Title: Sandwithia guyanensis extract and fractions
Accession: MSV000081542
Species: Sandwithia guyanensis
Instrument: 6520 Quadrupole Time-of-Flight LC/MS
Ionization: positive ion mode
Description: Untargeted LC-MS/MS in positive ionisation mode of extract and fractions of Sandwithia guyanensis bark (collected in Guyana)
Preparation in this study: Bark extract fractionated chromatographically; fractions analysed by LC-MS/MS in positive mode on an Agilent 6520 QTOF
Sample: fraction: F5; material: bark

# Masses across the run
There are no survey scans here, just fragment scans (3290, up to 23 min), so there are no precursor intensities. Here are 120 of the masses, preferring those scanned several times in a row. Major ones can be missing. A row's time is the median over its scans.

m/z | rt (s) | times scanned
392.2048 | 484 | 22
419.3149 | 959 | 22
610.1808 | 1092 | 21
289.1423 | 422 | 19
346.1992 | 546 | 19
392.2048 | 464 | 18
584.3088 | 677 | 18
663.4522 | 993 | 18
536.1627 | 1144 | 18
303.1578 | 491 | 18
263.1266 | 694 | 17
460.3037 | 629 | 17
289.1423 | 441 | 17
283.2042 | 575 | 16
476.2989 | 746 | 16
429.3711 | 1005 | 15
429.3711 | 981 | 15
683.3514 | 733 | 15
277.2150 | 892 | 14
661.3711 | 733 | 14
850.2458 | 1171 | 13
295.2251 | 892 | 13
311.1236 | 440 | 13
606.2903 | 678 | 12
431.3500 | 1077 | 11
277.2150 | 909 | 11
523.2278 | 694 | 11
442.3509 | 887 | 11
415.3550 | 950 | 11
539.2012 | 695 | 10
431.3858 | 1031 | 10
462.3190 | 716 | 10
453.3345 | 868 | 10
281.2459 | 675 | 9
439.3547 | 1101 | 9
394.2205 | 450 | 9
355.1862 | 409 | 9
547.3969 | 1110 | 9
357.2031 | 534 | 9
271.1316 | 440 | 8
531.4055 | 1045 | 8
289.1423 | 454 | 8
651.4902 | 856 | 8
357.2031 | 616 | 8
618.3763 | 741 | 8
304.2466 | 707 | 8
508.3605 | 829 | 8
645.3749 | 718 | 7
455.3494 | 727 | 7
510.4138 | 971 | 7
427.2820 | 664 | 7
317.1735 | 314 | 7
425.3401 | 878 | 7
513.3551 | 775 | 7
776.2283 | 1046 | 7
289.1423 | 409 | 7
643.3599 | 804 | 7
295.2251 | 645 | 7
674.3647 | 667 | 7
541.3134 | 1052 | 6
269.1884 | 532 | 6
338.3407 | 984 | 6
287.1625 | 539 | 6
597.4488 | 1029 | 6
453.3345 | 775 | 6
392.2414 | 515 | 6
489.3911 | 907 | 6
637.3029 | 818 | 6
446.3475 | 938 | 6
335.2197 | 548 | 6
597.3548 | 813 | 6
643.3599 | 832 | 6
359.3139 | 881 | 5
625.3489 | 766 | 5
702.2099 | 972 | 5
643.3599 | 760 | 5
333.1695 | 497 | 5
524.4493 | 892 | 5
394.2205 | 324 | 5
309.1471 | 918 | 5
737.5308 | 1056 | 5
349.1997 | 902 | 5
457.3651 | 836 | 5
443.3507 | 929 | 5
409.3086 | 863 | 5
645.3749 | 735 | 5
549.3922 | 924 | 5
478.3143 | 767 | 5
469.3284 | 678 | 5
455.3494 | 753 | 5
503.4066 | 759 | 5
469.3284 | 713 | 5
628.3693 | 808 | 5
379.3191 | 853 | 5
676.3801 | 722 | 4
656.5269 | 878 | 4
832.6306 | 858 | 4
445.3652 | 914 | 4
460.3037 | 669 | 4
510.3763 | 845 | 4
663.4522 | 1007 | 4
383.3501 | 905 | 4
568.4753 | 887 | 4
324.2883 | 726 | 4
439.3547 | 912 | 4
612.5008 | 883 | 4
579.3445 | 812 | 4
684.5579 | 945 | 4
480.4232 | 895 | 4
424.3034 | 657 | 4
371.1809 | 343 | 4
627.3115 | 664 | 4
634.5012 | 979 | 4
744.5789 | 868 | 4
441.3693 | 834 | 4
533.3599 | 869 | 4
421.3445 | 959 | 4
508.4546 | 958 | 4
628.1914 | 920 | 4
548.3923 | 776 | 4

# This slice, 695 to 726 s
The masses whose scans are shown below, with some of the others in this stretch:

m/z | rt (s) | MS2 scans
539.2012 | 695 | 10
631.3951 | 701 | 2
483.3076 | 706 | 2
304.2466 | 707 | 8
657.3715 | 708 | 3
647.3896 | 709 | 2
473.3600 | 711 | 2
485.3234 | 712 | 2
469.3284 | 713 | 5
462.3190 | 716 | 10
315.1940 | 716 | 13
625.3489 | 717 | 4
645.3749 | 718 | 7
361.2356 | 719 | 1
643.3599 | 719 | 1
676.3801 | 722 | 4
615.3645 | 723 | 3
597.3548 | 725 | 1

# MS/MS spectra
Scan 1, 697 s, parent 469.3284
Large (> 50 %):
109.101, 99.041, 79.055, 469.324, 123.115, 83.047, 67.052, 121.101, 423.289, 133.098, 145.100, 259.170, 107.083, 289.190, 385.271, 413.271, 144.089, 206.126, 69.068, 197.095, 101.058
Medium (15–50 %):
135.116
Neutral losses: C2H6O to 423.289. Small ions: 135.116 C10H15+, 133.098 C5H13N2O2+, 109.101 C8H13+. No confident formula. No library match.

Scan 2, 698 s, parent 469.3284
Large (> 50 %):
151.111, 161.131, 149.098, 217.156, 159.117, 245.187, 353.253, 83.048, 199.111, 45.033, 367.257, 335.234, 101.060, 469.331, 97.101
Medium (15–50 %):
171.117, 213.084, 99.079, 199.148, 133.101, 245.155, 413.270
Tentative composition C30H45O4+.

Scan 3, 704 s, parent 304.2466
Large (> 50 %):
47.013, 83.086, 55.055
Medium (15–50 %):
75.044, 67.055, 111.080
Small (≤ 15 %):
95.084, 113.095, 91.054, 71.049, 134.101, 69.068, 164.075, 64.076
Tentative composition C16H34NO4+. This spectrum alone may not be enough to confirm it. (p = 0.71).
Possible structures for C16H30O4 [M+NH4]+ (probability):
  2,2,4-Trimethyl-1,3-pentadienol diisobutyrate, CC(C)C(=O)OCC(C)(C)C(OC(=O)C(C)C)C(C)C 48%
  none of these 52%
Peaks:
  47.013 CH3O2+
  55.055 C4H7+
  67.055 C5H7+
  71.049 C4H7O+
  75.044 C3H7O2+
  83.086 C6H11+
  91.054 C7H7+
  111.080 C7H11O+

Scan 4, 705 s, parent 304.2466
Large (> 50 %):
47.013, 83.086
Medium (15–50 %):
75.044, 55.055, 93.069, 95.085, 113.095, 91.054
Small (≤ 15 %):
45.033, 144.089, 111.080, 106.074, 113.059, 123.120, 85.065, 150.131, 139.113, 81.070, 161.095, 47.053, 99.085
Ranked ion formulas (unconfirmed): C16H34NO4+ 0.83. Under C16H34NO4+: assigned ions: 113.095 C7H13O+, 113.059 C6H9O2+, 111.080 C7H11O+, 95.085 C7H11+, 93.069 C7H9+, 91.054 C7H7+, 85.065 C5H9O+, 83.086 C6H11+, 75.044 C3H7O2+, 55.055 C4H7+, 47.013 CH3O2+, 45.033 C2H5O+. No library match.

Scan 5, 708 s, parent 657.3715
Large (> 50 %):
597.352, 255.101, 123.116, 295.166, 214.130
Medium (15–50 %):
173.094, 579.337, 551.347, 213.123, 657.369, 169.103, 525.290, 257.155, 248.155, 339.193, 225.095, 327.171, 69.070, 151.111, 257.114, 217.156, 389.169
Neutral losses: C2H4O2 to 597.352. Small ions: 123.116 C9H15+, 69.070 C5H9+. No confident formula. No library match.

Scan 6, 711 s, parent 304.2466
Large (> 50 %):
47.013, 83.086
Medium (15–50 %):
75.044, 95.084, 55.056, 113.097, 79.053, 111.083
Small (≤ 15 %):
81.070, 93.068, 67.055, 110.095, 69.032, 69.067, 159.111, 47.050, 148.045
Ranked ion formulas (unconfirmed): C16H34NO4+ 0.62. Under C16H34NO4+: fragment formulas: 83.086 C6H11+, 81.070 C6H9+, 79.053 C6H7+, 75.044 C3H7O2+, 67.055 C5H7+, 47.013 CH3O2+. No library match.

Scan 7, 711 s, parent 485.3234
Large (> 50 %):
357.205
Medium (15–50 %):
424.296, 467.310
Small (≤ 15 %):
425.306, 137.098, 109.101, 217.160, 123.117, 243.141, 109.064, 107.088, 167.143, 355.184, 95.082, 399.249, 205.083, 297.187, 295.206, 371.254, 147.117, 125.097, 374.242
Composition C30H45O5+; not identified further. (p = 0.98).
Peaks:
  109.101 C8H13+
  123.117 C9H15+
  125.097 C8H13O+
  147.117 C11H15+
  167.143 C11H19O+
  217.160 C15H21O+
  295.206 C21H27O+
  357.205 C22H29O4+
  424.296 C28H40O3+•
  425.306 C28H41O3+ (loss of C2H4O2)

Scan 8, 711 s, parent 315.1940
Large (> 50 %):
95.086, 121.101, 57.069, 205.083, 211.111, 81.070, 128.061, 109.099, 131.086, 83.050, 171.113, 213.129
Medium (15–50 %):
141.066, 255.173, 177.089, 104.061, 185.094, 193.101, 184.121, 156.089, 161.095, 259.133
Composition C20H27O3+; not identified further. (p = 0.98).
Possible structures for C20H26O3 [M+H]+ (probability):
  4-Oxoretinoic acid, CC(C=CC1=C(C)C(=O)CCC1(C)C)=CC=CC(C)=CC(=O)O 6%
  Jolkinolide A, CC1=C2C(=CC3C4(C)CCCC(C)(C)C4CCC34OC24)OC1=O 5%
  none of these 89%
Peaks:
  57.069 C4H9+
  81.070 C6H9+
  83.050 C5H7O+
  95.086 C7H11+
  104.061 C8H8+•
  128.061 C10H8+•
  131.086 C10H11+
  211.111 C15H15O+
  259.133 C16H19O3+ (loss of C4H8)

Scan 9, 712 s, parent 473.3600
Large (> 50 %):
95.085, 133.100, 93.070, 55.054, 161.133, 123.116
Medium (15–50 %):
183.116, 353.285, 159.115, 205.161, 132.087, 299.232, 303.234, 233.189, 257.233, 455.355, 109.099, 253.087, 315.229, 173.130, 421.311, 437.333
Composition C30H49O4+; not identified further.

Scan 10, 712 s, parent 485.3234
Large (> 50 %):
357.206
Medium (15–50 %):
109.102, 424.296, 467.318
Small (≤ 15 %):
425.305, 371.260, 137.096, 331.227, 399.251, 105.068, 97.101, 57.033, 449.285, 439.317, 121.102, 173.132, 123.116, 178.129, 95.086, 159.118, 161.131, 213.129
Composition C30H45O5+; not identified further. (p = 0.98).
Peaks:
  57.033 C3H5O+
  95.086 C7H11+
  97.101 C7H13+
  137.096 C9H13O+
  159.118 C12H15+
  173.132 C13H17+
  331.227 C21H31O3+
  357.206 C22H29O4+
  371.260 C24H35O3+
  424.296 C28H40O3+•
  425.305 C28H41O3+ (loss of C2H4O2)

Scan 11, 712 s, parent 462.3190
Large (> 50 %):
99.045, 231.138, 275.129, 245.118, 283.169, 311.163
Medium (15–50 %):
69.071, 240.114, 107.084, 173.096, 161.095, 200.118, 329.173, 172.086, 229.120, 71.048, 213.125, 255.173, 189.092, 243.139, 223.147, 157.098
Tentative composition C27H44NO5+.

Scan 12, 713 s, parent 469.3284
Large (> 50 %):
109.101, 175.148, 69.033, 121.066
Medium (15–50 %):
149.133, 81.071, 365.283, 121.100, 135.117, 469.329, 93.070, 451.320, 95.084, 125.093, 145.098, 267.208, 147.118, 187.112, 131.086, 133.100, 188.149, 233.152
Composition C30H45O4+; not identified further. (p = 0.99).
Peaks:
  69.033 C4H5O+
  81.071 C6H9+
  93.070 C7H9+
  109.101 C8H13+
  121.066 C8H9O+
  131.086 C10H11+
  133.100 C10H13+
  135.117 C10H15+
  149.133 C11H17+
  175.148 C13H19+
  187.112 C13H15O+
  365.283 C26H37O+
  451.320 C30H43O3+ (loss of H2O)
  469.329 precursor

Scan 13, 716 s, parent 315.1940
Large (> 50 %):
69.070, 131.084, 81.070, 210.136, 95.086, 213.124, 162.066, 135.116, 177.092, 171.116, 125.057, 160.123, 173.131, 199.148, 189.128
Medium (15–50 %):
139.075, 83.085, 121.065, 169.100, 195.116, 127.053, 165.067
Composition C20H27O3+; not identified further.

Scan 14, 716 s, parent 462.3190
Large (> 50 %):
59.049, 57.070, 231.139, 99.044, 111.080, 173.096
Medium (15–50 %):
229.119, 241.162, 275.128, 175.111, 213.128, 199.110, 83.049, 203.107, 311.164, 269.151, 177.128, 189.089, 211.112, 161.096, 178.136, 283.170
Tentative composition C27H44NO5+. (p = 0.81).
Peaks:
  57.070 C4H9+
  59.049 C3H7O+
  83.049 C5H7O+
  99.044 C5H7O2+
  111.080 C7H11O+
  161.096 C11H13O+
  173.096 C12H13O+
  177.128 C12H17O+
  203.107 C13H15O2+
  211.112 C15H15O+
  213.128 C15H17O+
  275.128 C16H19O4+

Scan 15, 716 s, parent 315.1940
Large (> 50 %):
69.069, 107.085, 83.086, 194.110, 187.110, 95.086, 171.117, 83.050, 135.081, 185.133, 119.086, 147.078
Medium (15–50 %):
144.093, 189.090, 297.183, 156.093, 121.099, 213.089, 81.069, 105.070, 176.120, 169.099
C20H27O3+; most likely C20H26O3 as [M+H]+. No structure assigned. (p = 0.74).
Possible structures for C20H26O3 [M+H]+ (probability):
  4-Oxoretinoic acid, CC(C=CC1=C(C)C(=O)CCC1(C)C)=CC=CC(C)=CC(=O)O 45%
  none of these 55%
Peaks:
  69.069 C5H9+
  83.050 C5H7O+
  83.086 C6H11+
  95.086 C7H11+
  105.070 C8H9+
  107.085 C8H11+
  119.086 C9H11+
  135.081 C9H11O+
  144.093 C11H12+•
  156.093 C12H12+•
  171.117 C13H15+
  176.120 C12H16O+•
  185.133 C14H17+
  189.090 C12H13O2+
  194.110 C15H14+•

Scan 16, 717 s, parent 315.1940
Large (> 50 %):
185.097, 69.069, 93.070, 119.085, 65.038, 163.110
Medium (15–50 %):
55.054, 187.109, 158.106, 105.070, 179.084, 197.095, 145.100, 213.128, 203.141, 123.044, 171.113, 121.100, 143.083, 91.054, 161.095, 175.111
Composition C20H27O3+; not identified further.

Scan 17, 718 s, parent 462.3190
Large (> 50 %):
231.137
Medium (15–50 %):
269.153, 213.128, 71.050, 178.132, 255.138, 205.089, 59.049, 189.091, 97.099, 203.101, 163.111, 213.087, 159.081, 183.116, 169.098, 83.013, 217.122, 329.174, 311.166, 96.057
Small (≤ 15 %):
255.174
Tentative composition C27H44NO5+. (p = 0.81).
Peaks:
  59.049 C3H7O+
  71.050 C4H7O+
  83.013 C4H3O2+
  159.081 C11H11O+
  163.111 C11H15O+
  183.116 C14H15+
  189.091 C12H13O2+
  205.089 C15H11N+•
  213.128 C15H17O+
  217.122 C14H17O2+
  231.137 C15H19O2+
  255.174 C18H23O+

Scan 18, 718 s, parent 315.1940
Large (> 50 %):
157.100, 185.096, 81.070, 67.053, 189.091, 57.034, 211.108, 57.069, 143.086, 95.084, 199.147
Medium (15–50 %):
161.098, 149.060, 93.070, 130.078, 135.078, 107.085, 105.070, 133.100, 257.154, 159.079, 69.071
Composition C20H27O3+; not identified further. (p = 0.98).
Peaks:
  57.034 C3H5O+
  69.071 C5H9+
  81.070 C6H9+
  93.070 C7H9+
  105.070 C8H9+
  107.085 C8H11+
  130.078 C10H10+•
  143.086 C11H11+
  149.060 C9H9O2+
  185.096 C13H13O+
  189.091 C12H13O2+
  199.147 C15H19+
  257.154 C17H21O2+ (loss of C3H6O)

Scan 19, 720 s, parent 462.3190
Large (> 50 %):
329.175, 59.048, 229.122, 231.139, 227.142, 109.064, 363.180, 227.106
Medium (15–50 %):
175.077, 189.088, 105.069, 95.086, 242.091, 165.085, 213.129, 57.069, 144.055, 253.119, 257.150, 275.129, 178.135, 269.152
Tentative composition C27H44NO5+.

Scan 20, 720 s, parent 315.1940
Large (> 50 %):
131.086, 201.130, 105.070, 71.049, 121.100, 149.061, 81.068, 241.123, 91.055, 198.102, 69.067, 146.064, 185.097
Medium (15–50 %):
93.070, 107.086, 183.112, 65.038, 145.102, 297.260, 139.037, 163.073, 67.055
Composition C20H27O3+; not identified further.

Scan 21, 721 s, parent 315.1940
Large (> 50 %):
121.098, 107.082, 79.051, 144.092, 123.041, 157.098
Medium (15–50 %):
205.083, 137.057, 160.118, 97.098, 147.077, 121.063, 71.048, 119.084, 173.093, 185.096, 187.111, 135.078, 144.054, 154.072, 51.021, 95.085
Composition C20H27O3+; not identified further. Some main peaks are unassigned, so the spectrum may be mixed.

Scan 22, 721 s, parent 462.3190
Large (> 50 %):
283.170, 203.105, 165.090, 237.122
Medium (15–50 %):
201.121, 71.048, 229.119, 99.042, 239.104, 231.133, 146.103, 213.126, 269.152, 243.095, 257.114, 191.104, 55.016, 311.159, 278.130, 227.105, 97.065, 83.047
Tentative composition C27H44NO5+. A better scan would help confirm this. Some main peaks are unassigned, so the spectrum may be mixed.

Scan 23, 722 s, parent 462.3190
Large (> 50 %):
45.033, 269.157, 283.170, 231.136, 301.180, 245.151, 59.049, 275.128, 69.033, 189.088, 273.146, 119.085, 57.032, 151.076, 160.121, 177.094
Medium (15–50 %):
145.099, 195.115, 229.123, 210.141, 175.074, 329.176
Tentative composition C27H44NO5+.

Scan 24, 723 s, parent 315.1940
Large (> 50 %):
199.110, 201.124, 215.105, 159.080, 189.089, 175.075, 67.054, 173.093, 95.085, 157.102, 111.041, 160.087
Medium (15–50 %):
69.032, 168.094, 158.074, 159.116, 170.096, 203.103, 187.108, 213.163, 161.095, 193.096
Composition C20H27O3+; not identified further.

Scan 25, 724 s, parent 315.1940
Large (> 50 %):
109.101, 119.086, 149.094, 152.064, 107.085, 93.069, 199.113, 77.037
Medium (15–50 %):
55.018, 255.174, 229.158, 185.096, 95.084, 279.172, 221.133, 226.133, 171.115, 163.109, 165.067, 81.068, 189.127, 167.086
Composition C20H27O3+; not identified further.

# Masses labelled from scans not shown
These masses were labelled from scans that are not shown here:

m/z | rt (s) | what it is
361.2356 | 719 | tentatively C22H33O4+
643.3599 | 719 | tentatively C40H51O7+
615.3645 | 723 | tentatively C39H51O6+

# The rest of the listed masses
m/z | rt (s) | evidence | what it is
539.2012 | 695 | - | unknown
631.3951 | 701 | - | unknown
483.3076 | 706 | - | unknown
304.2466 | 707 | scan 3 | tentatively C16H34NO4+
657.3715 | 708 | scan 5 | unknown
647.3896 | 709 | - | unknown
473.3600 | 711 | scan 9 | probably C30H49O4+
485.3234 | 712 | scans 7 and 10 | C30H45O5+
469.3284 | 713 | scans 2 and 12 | tentatively C30H45O4+
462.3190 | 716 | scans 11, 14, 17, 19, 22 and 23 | tentatively C27H44NO5+
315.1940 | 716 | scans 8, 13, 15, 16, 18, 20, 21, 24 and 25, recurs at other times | probably C20H26O3 [M+H]+ (perhaps background, or a peak's tail)
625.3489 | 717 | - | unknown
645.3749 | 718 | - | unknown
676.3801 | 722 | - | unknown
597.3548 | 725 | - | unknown